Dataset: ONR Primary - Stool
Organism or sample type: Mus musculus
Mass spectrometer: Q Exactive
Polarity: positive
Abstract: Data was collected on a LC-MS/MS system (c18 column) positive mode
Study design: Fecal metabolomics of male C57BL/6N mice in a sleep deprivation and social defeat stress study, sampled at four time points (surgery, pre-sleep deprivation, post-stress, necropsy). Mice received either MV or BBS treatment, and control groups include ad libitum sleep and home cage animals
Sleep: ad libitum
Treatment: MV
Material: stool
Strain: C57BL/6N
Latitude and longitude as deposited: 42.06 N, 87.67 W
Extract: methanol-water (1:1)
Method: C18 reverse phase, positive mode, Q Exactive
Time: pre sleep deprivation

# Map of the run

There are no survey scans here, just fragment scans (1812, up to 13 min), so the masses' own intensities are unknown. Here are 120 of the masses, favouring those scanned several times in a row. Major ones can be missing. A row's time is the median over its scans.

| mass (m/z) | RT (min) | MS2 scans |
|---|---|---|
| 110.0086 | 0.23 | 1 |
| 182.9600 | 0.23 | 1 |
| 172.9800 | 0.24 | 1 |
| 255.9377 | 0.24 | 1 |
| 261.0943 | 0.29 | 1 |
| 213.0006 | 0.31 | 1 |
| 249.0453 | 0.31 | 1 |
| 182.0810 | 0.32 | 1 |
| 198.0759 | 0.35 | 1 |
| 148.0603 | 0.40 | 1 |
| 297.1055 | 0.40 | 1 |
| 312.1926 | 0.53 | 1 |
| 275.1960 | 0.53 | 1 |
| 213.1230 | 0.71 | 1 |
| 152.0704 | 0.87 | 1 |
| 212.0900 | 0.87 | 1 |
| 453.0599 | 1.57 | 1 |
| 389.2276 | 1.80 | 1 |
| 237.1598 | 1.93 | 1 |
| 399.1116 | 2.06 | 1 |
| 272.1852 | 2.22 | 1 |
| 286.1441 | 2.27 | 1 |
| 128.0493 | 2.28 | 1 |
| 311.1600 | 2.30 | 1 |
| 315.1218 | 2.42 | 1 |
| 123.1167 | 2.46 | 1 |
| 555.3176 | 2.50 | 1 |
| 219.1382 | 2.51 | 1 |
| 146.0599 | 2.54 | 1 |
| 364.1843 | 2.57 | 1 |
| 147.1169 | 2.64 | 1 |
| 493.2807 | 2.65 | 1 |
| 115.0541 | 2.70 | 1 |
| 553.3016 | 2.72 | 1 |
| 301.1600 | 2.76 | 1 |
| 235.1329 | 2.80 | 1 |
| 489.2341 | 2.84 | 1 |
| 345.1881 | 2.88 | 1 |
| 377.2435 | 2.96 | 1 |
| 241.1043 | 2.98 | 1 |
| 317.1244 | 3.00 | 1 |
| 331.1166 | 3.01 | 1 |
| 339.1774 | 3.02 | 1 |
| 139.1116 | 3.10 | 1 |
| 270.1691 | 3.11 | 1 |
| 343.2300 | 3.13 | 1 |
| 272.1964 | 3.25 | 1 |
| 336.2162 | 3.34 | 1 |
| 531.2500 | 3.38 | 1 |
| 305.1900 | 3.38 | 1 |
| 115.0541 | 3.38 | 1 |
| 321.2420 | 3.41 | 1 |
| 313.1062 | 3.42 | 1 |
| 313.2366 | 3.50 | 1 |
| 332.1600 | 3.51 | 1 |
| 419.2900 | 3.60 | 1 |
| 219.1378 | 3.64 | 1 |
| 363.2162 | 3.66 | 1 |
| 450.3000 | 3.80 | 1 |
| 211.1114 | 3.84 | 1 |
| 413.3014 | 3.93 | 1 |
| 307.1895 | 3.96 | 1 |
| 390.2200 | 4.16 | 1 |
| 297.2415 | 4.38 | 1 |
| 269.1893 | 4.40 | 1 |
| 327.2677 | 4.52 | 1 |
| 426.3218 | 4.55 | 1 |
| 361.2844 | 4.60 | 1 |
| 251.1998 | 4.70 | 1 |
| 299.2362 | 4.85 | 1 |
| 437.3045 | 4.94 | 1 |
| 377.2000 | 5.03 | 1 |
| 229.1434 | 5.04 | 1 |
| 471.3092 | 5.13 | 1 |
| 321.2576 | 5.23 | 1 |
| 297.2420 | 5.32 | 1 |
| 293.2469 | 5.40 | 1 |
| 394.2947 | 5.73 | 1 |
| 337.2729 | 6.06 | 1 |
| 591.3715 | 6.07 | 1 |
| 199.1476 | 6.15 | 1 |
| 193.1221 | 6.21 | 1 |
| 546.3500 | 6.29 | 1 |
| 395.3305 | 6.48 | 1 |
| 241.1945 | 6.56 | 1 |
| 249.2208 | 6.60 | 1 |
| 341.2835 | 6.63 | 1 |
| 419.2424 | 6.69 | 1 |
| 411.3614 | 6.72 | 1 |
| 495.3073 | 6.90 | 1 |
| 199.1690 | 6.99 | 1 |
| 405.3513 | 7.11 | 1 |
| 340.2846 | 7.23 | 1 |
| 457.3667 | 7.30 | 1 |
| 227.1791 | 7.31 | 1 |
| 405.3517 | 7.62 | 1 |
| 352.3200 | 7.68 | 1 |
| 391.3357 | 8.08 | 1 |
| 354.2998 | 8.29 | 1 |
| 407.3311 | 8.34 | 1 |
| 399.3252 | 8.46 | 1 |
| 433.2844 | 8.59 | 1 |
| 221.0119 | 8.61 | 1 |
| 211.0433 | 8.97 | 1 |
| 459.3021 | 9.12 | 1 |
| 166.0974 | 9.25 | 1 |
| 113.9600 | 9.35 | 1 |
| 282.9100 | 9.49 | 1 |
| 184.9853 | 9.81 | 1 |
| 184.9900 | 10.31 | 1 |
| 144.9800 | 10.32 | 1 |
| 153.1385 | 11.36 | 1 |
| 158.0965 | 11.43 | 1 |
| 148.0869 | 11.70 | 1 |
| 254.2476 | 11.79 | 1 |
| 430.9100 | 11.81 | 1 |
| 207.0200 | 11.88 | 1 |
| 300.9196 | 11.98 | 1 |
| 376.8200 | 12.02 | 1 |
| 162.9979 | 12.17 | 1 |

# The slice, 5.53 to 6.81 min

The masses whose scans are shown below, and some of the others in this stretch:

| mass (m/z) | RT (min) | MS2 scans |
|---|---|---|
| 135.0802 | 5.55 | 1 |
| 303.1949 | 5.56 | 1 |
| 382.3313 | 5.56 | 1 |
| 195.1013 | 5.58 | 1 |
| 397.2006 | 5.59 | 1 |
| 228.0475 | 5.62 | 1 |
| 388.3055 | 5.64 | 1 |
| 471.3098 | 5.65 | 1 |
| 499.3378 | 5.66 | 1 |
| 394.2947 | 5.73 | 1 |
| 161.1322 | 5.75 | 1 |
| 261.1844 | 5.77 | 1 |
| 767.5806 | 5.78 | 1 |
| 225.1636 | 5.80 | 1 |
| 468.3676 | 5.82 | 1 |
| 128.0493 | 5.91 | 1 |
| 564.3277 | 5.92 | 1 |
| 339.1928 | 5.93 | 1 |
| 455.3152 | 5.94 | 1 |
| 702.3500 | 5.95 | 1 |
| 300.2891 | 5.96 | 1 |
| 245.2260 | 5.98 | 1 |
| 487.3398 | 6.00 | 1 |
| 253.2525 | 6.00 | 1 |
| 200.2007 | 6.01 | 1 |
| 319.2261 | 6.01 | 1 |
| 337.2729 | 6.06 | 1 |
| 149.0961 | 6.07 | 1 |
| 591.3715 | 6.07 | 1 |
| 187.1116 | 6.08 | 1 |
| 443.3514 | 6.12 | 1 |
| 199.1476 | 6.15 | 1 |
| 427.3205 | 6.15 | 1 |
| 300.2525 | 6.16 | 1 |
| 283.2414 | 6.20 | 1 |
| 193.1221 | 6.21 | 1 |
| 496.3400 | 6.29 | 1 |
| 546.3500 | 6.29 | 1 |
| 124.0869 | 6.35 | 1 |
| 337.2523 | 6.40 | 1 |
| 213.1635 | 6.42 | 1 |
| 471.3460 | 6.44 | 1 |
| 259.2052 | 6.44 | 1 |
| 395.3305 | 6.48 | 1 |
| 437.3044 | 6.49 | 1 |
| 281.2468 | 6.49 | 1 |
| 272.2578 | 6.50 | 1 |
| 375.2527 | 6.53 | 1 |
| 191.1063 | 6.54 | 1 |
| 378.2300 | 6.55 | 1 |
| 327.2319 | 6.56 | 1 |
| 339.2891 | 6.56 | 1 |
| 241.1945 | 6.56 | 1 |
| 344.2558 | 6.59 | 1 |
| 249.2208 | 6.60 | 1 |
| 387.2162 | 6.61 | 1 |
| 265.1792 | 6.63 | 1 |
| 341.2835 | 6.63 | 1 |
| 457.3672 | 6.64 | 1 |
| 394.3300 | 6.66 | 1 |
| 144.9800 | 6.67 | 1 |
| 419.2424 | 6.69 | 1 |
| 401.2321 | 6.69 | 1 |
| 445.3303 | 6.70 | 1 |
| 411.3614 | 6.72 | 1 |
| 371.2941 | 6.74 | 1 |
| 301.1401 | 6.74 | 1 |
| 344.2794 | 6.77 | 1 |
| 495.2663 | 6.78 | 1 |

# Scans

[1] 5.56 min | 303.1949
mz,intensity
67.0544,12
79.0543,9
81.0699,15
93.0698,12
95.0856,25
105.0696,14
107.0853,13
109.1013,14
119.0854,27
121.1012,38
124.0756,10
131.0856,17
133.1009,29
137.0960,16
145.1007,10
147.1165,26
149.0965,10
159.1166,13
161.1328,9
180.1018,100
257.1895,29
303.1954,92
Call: Tentative composition C19H27O3+. This scan alone may not settle the call.
Annotated peaks: 303.1954: C19H27O3+ (precursor) | 257.1895: C18H25O+ (loss of CH2O2) | 161.1328: C12H17+ | 159.1166: C12H15+ | 149.0965: C10H13O+ | 147.1165: C11H15+ | 145.1007: C11H13+ | 137.0960: C9H13O+ | 133.1009: C10H13+ | 131.0856: C10H11+ | 121.1012: C9H13+ | 119.0854: C9H11+ | 109.1013: C8H13+ | 107.0853: C8H11+ | 105.0696: C8H9+ | 95.0856: C7H11+ | 93.0698: C7H9+ | 81.0699: C6H9+ | 79.0543: C6H7+ | 67.0544: C5H7+
Chance of each structure for C19H26O3 [M+H]+: caribenol A, CC1=CC2CC(C)C3CCC(C)C4=C3C(O)(OC4=O)C2(C)C1 (0.09) | CC1CC2OC(=O)C3CCCC(C)(C1CCc1ccoc1)C23 (0.05) | CC1=CC2(C)C(C1)CC(C)C1CCC(C)C3=C1C2(O)OC3=O (0.03) | other (0.83)

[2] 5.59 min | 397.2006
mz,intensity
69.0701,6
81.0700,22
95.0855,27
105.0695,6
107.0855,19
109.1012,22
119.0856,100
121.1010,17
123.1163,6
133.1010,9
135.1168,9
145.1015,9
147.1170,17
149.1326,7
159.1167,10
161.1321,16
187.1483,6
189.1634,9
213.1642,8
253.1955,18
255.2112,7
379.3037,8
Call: Composition C24H29O5+; not identified further.
Annotated peaks: 253.1955: C19H25+ | 213.1642: C16H21+ | 189.1634: C14H21+ | 187.1483: C14H19+ | 161.1321: C12H17+ | 159.1167: C12H15+ | 149.1326: C11H17+ | 147.1170: C11H15+ | 145.1015: C11H13+ | 135.1168: C10H15+ | 133.1010: C10H13+ | 123.1163: C9H15+ | 121.1010: C9H13+ | 119.0856: C9H11+ | 109.1012: C8H13+ | 107.0855: C8H11+ | 105.0695: C8H9+ | 95.0855: C7H11+ | 81.0700: C6H9+ | 69.0701: C5H9+

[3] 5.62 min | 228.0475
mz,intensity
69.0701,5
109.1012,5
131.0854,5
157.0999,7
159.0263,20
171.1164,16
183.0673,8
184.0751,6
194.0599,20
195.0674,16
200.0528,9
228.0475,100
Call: Composition C13H10NOS+; not identified further.
Annotated peaks: 228.0475: C13H10NOS+ (precursor) | 200.0528: C12H10NS+ (loss of CO) | 195.0674: C13H9NO+• | 194.0599: C13H8NO+ (loss of H2S) | 184.0751: C12H10NO+ (loss of CS) | 183.0673: C12H9NO+• | 159.0263: C10H7S+ (loss of C3H3NO)

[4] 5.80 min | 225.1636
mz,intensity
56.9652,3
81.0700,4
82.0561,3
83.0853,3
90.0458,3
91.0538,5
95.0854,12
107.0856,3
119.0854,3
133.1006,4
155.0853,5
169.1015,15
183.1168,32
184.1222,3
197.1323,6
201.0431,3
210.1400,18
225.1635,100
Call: Composition C17H21+; not identified further.
Annotated peaks: 225.1635: C17H21+ (precursor) | 210.1400: C16H18+• | 197.1323: C15H17+ (loss of C2H4) | 183.1168: C14H15+ (loss of C3H6) | 169.1015: C13H13+ (loss of C4H8) | 155.0853: C12H11+ (loss of C5H10) | 133.1006: C10H13+ (loss of C7H8) | 119.0854: C9H11+ | 107.0856: C8H11+ | 95.0854: C7H11+ | 91.0538: C7H7+ | 83.0853: C6H11+ | 81.0700: C6H9+

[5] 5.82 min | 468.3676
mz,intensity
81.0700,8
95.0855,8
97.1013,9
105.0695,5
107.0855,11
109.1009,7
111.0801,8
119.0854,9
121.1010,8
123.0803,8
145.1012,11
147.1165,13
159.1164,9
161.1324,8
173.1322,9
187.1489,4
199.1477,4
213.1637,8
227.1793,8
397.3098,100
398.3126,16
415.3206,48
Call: Neutral formula C27H46O5 ([M+NH4]+); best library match trihydroxycholestanoic acid, SMILES CC(CCCC(C)C1CCC2C3C(O)CC4CC(O)CCC4(C)C3CC(O)C12C)C(=O)O. Regioisomers cannot be ruled out by MS2. Class: Lipids and lipid-like molecules > Steroids and steroid derivatives.
Annotated peaks: 415.3206: C27H43O3+ (loss of 2 H2O + NH3) | 397.3098: C27H41O2+ | 227.1793: C17H23+ | 213.1637: C16H21+ | 199.1477: C15H19+ | 187.1489: C14H19+ | 173.1322: C13H17+ | 161.1324: C12H17+ | 159.1164: C12H15+ | 147.1165: C11H15+ | 145.1012: C11H13+ | 121.1010: C9H13+ | 119.0854: C9H11+ | 109.1009: C8H13+ | 107.0855: C8H11+ | 105.0695: C8H9+ | 97.1013: C7H13+ | 95.0855: C7H11+ | 81.0700: C6H9+

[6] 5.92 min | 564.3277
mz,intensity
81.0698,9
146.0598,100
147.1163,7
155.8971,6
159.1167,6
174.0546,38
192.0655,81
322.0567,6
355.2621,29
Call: Tentative formulas, best first: C29H46N3O8+ 0.35; C27H51NO9P+ 0.31. Small ions: 159.1167 C12H15+, 147.1163 C11H15+, 81.0698 C6H9+.

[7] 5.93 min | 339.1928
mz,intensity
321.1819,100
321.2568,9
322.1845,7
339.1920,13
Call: C20H28NaO3+; most likely C20H28O3 as [M+Na]+. No structure assigned.
Annotated peaks: 339.1920: C20H28NaO3+ (precursor) | 321.1819: C20H26NaO2+ (loss of H2O)
Chance of each structure for C20H28O3 [M+Na]+: CC(C)(O)c1ccc2c(c1)CCC1C(C)(C(=O)O)CCCC21C (0.44) | CC(C)c1ccc2c(c1)C(O)CC1C(C)(C(=O)O)CCCC21C (0.10) | other (0.46)

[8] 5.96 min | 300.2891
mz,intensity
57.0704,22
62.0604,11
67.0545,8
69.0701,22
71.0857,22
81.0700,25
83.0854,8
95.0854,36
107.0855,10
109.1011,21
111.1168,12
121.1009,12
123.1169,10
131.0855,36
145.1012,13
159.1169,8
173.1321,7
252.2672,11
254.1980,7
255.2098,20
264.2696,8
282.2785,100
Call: C18H38NO2+; most likely C18H37NO2 as [M+H]+. No structure assigned.
Annotated peaks: 282.2785: C18H36NO+ (loss of H2O) | 123.1169: C9H15+ | 121.1009: C9H13+ | 111.1168: C8H15+ | 109.1011: C8H13+ | 107.0855: C8H11+ | 95.0854: C7H11+ | 83.0854: C6H11+ | 81.0700: C6H9+ | 71.0857: C5H11+ | 69.0701: C5H9+ | 67.0545: C5H7+ | 62.0604: C2H8NO+ | 57.0704: C4H9+

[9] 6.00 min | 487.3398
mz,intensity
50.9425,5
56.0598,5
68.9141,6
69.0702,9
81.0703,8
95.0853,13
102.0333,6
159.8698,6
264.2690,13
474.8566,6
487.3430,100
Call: Tentative composition C30H47O5+. This scan alone may not settle the call.

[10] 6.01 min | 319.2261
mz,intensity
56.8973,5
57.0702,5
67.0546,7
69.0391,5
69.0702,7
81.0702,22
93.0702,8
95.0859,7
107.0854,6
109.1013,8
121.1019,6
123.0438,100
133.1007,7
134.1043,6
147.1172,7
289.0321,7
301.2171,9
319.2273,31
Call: Composition C20H31O3+; not identified further.
Annotated peaks: 319.2273: C20H31O3+ (precursor) | 301.2171: C20H29O2+ (loss of H2O) | 147.1172: C11H15+ | 133.1007: C10H13+ | 123.0438: C7H7O2+ | 121.1019: C9H13+ | 109.1013: C8H13+ | 107.0854: C8H11+ | 95.0859: C7H11+ | 93.0702: C7H9+ | 81.0702: C6H9+ | 69.0702: C5H9+ | 67.0546: C5H7+ | 57.0702: C4H9+

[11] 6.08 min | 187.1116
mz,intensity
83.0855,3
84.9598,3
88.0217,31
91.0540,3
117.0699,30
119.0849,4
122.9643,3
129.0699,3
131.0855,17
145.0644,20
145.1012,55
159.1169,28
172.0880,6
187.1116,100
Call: Composition C13H15O+; not identified further.
Annotated peaks: 187.1116: C13H15O+ (precursor) | 172.0880: C12H12O+• | 159.1169: C12H15+ (loss of CO) | 145.1012: C11H13+ (loss of C2H2O) | 145.0644: C10H9O+ (loss of C3H6) | 131.0855: C10H11+ (loss of C3H4O) | 129.0699: C10H9+ (loss of C3H6O) | 119.0849: C9H11+ (loss of C4H4O) | 117.0699: C9H9+ (loss of C4H6O) | 91.0540: C7H7+ (loss of C6H8O) | 83.0855: C6H11+

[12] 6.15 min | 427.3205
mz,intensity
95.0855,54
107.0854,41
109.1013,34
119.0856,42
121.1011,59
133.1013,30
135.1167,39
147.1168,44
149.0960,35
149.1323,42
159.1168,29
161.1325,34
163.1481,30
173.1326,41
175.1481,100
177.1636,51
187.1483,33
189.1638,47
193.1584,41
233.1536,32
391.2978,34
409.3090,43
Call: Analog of 3-Hydroxy-11-ursen-28,13-olide (CC1CCC23CCC4(C)C5(C)CCC6C(C)(C)C(O)CCC6(C)C5C=CC4(OC2=O)C3C1C); mass difference -28.0313, -C2H4. 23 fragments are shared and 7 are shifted. That gives C28H42O3 ([M+H]+). The link is tentative.
Annotated peaks: 409.3090: C28H41O2+ (loss of H2O) | 193.1584: C13H21O+ | 189.1638: C14H21+ | 187.1483: C14H19+ | 177.1636: C13H21+ | 175.1481: C13H19+ | 173.1326: C13H17+ | 163.1481: C12H19+ | 161.1325: C12H17+ | 159.1168: C12H15+ | 149.1323: C11H17+ | 147.1168: C11H15+ | 135.1167: C10H15+ | 133.1013: C10H13+ | 121.1011: C9H13+ | 119.0856: C9H11+ | 109.1013: C8H13+ | 107.0854: C8H11+ | 95.0855: C7H11+

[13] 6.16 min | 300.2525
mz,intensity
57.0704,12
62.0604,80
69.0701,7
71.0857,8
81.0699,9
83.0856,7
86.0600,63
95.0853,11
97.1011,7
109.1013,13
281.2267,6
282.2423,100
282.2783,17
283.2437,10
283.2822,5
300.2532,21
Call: C17H34NO3+; most likely C17H33NO3 as [M+H]+. No structure assigned.
Annotated peaks: 300.2532: C17H34NO3+ (precursor) | 282.2423: C17H32NO2+ (loss of H2O) | 109.1013: C8H13+ | 97.1011: C7H13+ | 95.0853: C7H11+ | 86.0600: C4H8NO+ | 83.0856: C6H11+ | 81.0699: C6H9+ | 71.0857: C5H11+ | 69.0701: C5H9+ | 62.0604: C2H8NO+ | 57.0704: C4H9+
Chance of each structure for C17H33NO3 [M+H]+: CCCCCCCCCCCCC(=O)CC(=O)NCCO (in silico) (0.06) | 2-[methyl(tetradecanoyl)amino]acetic acid, CCCCCCCCCCCCCC(=O)N(C)CC(=O)O (0.03) | CCCCC(=O)CCCCCCCCCC(=O)NCCO (in silico) (0.03) | other (0.88)

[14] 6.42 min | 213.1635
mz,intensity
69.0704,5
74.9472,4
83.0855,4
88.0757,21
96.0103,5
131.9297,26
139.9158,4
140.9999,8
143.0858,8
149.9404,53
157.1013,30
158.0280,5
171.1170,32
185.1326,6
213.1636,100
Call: Composition C16H21+; not identified further.

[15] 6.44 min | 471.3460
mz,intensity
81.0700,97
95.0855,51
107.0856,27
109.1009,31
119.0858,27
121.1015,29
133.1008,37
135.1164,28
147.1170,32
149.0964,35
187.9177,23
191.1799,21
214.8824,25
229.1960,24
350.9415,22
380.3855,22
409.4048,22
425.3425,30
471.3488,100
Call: Composition C30H47O4+; not identified further. Class: Prenol lipids.
Annotated peaks: 471.3488: C30H47O4+ (precursor) | 425.3425: C29H45O2+ (loss of CH2O2) | 191.1799: C14H23+ | 149.0964: C10H13O+ | 147.1170: C11H15+ | 135.1164: C10H15+ | 133.1008: C10H13+ | 121.1015: C9H13+ | 119.0858: C9H11+ | 109.1009: C8H13+ | 107.0856: C8H11+ | 95.0855: C7H11+ | 81.0700: C6H9+

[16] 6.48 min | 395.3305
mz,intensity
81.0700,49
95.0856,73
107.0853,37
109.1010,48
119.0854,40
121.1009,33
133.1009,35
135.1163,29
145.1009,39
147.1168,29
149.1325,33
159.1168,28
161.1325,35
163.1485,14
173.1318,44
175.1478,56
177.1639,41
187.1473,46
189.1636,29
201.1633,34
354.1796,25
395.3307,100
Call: Composition C28H43O+; not identified further.
Annotated peaks: 395.3307: C28H43O+ (precursor) | 201.1633: C15H21+ | 189.1636: C14H21+ | 187.1473: C14H19+ | 177.1639: C13H21+ | 175.1478: C13H19+ | 173.1318: C13H17+ | 163.1485: C12H19+ | 161.1325: C12H17+ | 159.1168: C12H15+ | 149.1325: C11H17+ | 147.1168: C11H15+ | 145.1009: C11H13+ | 135.1163: C10H15+ | 133.1009: C10H13+ | 121.1009: C9H13+ | 119.0854: C9H11+ | 109.1010: C8H13+ | 107.0853: C8H11+ | 95.0856: C7H11+ | 81.0700: C6H9+

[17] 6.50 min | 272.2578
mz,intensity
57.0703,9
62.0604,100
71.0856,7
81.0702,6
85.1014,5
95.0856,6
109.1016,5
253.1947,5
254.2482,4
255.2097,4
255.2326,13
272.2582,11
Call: Fragments are those of a N-acylethanolamine. Mass fits NAE 14:0, C16H33NO2, as [M+H]+.
Annotated peaks: 272.2582: C16H34NO2+ (precursor) | 255.2326: C16H31O2+ (loss of NH3) | 254.2482: C16H32NO+ (loss of H2O) | 109.1016: C8H13+ | 95.0856: C7H11+ | 85.1014: C6H13+ | 81.0702: C6H9+ | 71.0856: C5H11+ | 62.0604: C2H8NO+ | 57.0703: C4H9+

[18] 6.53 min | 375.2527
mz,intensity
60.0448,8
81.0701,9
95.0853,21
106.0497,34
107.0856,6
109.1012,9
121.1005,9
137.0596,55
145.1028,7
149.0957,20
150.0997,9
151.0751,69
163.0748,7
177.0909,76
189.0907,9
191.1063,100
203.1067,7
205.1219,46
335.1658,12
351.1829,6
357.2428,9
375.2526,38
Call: Composition C23H35O4+; not identified further.
Annotated peaks: 375.2526: C23H35O4+ (precursor) | 357.2428: C23H33O3+ (loss of H2O) | 205.1219: C13H17O2+ | 203.1067: C13H15O2+ | 191.1063: C12H15O2+ | 189.0907: C12H13O2+ | 177.0909: C11H13O2+ | 163.0748: C10H11O2+ | 151.0751: C9H11O2+ | 149.0957: C10H13O+ | 137.0596: C8H9O2+ | 121.1005: C9H13+ | 109.1012: C8H13+ | 107.0856: C8H11+ | 95.0853: C7H11+ | 81.0701: C6H9+

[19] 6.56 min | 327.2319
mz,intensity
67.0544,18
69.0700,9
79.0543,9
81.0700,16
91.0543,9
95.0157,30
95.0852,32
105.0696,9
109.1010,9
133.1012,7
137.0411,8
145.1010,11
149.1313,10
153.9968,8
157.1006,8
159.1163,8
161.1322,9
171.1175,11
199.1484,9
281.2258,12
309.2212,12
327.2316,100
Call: Composition C22H31O2+; not identified further.
Annotated peaks: 327.2316: C22H31O2+ (precursor) | 309.2212: C22H29O+ (loss of H2O) | 281.2258: C21H29+ (loss of CH2O2) | 199.1484: C15H19+ | 171.1175: C13H15+ | 161.1322: C12H17+ | 159.1163: C12H15+ | 157.1006: C12H13+ | 145.1010: C11H13+ | 133.1012: C10H13+ | 109.1010: C8H13+ | 105.0696: C8H9+ | 95.0852: C7H11+ | 91.0543: C7H7+ | 81.0700: C6H9+ | 79.0543: C6H7+ | 69.0700: C5H9+ | 67.0544: C5H7+

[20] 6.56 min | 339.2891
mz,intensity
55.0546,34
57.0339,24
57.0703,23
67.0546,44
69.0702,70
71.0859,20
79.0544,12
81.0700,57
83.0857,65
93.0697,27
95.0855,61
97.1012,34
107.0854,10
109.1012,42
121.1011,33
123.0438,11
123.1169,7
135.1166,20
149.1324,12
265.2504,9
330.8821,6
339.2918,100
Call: [M+H-H2O]+ of MG 18:1, C21H40O4; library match, given at the level the spectrum supports.
Annotated peaks: 339.2918: C21H39O3+ (precursor) | 149.1324: C11H17+ | 135.1166: C10H15+ | 123.1169: C9H15+ | 121.1011: C9H13+ | 109.1012: C8H13+ | 107.0854: C8H11+ | 97.1012: C7H13+ | 95.0855: C7H11+ | 93.0697: C7H9+ | 83.0857: C6H11+ | 81.0700: C6H9+ | 79.0544: C6H7+ | 71.0859: C5H11+ | 69.0702: C5H9+ | 67.0546: C5H7+ | 57.0703: C4H9+ | 57.0339: C3H5O+ | 55.0546: C4H7+

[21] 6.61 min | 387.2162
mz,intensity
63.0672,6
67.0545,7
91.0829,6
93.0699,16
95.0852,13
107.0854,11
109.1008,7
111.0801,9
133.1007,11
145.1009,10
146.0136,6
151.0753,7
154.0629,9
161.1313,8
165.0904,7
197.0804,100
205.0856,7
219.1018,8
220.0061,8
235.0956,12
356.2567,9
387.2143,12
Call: Composition C23H31O5+; not identified further.
Annotated peaks: 387.2143: C23H31O5+ (precursor) | 235.0956: C13H15O4+ | 219.1018: C13H15O3+ | 205.0856: C12H13O3+ | 197.0804: C10H13O4+ | 165.0904: C10H13O2+ | 151.0753: C9H11O2+ | 145.1009: C11H13+ | 133.1007: C10H13+ | 111.0801: C7H11O+ | 109.1008: C8H13+ | 107.0854: C8H11+ | 95.0852: C7H11+ | 93.0699: C7H9+ | 67.0545: C5H7+

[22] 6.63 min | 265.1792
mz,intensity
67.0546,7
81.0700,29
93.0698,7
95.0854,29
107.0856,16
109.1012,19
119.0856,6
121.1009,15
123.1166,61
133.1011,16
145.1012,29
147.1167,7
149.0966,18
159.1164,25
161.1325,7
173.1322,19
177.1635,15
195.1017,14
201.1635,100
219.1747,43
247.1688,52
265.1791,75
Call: C16H25O3+; most likely C16H24O3 as [M+H]+. No structure assigned.
Annotated peaks: 265.1791: C16H25O3+ (precursor) | 247.1688: C16H23O2+ (loss of H2O) | 219.1747: C15H23O+ (loss of CH2O2) | 201.1635: C15H21+ (loss of CH2O2 + H2O) | 195.1017: C11H15O3+ (loss of C5H10) | 177.1635: C13H21+ (loss of C3H4O3) | 173.1322: C13H17+ (loss of C3H8O3) | 161.1325: C12H17+ | 159.1164: C12H15+ | 149.0966: C10H13O+ | 147.1167: C11H15+ | 145.1012: C11H13+ | 133.1011: C10H13+ | 123.1166: C9H15+ | 121.1009: C9H13+ | 119.0856: C9H11+ | 109.1012: C8H13+ | 107.0856: C8H11+ | 95.0854: C7H11+ | 93.0698: C7H9+ | 81.0700: C6H9+ | 67.0546: C5H7+

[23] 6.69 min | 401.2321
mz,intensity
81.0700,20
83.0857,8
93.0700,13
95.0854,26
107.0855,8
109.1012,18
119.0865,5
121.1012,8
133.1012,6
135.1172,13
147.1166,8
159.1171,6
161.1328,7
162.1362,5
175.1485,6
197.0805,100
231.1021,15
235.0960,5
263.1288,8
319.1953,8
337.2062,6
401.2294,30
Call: Composition C24H33O5+; not identified further.
Annotated peaks: 401.2294: C24H33O5+ (precursor) | 235.0960: C13H15O4+ | 231.1021: C14H15O3+ | 197.0805: C10H13O4+ | 175.1485: C13H19+ | 161.1328: C12H17+ | 159.1171: C12H15+ | 147.1166: C11H15+ | 135.1172: C10H15+ | 133.1012: C10H13+ | 121.1012: C9H13+ | 109.1012: C8H13+ | 107.0855: C8H11+ | 95.0854: C7H11+ | 93.0700: C7H9+ | 83.0857: C6H11+ | 81.0700: C6H9+

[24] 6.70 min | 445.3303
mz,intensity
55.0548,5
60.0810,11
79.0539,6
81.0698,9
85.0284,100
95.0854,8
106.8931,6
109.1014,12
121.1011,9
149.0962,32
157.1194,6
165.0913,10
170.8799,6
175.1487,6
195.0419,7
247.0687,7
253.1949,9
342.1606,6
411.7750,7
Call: Composition C28H45O4+; not identified further.
Annotated peaks: 253.1949: C19H25+ | 175.1487: C13H19+ | 165.0913: C10H13O2+ | 149.0962: C10H13O+ | 121.1011: C9H13+ | 109.1014: C8H13+ | 95.0854: C7H11+ | 85.0284: C4H5O2+ | 81.0698: C6H9+ | 79.0539: C6H7+ | 55.0548: C4H7+
Chance of each structure for C28H48O6 [M+H-2H2O]+: ecraprost, CCCCCC(O)C=CC1C(CCCCCCC(=O)OCCCC)=C(OC(=O)CCC)CC1O (0.10) | other (0.90)

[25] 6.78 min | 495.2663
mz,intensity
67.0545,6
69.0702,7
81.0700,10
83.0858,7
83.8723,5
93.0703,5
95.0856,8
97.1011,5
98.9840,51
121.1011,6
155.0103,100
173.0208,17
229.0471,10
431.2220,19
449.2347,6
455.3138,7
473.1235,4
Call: Small ions: 121.1011 C9H13+, 95.0856 C7H11+, 83.0858 C6H11+, 81.0700 C6H9+, 69.0702 C5H9+, 67.0545 C5H7+.

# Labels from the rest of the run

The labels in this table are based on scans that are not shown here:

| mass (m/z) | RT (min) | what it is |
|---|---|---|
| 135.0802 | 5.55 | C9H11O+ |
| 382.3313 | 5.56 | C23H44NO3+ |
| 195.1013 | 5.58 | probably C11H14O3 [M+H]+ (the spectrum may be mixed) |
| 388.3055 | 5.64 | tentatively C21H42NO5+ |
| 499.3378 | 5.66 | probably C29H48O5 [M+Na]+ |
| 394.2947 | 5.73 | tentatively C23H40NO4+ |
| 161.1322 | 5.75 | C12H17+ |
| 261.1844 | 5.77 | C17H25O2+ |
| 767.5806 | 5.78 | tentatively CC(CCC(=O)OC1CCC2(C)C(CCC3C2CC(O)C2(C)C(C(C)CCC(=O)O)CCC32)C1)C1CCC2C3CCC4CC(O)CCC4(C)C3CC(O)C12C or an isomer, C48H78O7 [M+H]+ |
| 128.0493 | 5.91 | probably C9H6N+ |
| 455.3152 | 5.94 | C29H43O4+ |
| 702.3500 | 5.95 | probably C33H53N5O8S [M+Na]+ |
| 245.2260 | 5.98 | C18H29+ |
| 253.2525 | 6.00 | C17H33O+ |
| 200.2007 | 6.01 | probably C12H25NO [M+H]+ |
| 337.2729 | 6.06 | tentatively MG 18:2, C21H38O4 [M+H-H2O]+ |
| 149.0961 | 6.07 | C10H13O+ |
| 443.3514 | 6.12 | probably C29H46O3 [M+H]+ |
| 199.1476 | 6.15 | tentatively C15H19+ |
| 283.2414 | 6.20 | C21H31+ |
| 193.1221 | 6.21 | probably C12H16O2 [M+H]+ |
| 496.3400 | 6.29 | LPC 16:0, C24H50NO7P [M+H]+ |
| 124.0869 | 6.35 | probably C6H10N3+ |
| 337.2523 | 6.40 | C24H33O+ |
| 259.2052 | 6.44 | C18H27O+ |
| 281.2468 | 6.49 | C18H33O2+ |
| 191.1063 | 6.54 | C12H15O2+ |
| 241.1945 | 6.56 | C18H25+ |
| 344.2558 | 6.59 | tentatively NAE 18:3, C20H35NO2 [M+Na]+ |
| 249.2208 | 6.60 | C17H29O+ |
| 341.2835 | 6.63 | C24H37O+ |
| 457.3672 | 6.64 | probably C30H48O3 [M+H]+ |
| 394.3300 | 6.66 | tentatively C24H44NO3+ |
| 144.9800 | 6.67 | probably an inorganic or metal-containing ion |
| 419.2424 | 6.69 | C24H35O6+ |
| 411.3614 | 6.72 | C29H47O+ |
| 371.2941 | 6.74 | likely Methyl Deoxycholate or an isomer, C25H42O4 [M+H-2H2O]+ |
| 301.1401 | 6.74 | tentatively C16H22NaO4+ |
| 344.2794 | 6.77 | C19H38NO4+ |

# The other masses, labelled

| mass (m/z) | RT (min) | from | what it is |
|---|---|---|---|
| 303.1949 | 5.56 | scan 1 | tentatively C19H27O3+ |
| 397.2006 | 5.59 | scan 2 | C24H29O5+ |
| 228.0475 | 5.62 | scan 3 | C13H10NOS+ |
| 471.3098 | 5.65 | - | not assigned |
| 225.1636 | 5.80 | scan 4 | C17H21+ |
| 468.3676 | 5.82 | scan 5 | putatively trihydroxycholestanoic acid, C27H46O5 [M+NH4]+ |
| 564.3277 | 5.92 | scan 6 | not assigned |
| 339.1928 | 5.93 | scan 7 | probably C20H28O3 [M+Na]+ |
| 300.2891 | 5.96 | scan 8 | probably C18H37NO2 [M+H]+ |
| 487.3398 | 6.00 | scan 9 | tentatively C30H47O5+ |
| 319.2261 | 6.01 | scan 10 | C20H31O3+ |
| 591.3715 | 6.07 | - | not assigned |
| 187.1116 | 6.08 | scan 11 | C13H15O+ |
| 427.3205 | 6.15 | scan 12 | probably C28H42O3 [M+H]+ |
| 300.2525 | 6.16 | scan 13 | probably C17H33NO3 [M+H]+ |
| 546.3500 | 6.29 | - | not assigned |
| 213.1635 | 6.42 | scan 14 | probably C16H21+ |
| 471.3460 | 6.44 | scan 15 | C30H47O4+ |
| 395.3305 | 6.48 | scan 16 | C28H43O+ |
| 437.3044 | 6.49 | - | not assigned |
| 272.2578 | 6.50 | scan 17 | NAE 14:0, C16H33NO2 [M+H]+ |
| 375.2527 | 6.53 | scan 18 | C23H35O4+ |
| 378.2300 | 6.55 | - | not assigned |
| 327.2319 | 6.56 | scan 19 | C22H31O2+ |
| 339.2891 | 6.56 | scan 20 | putatively MG 18:1, C21H40O4 [M+H-H2O]+ |
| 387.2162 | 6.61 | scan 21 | C23H31O5+ |
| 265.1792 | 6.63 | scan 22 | probably C16H24O3 [M+H]+ |
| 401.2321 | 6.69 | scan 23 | C24H33O5+ |
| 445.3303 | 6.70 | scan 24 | C28H45O4+ |
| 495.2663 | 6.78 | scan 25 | not assigned |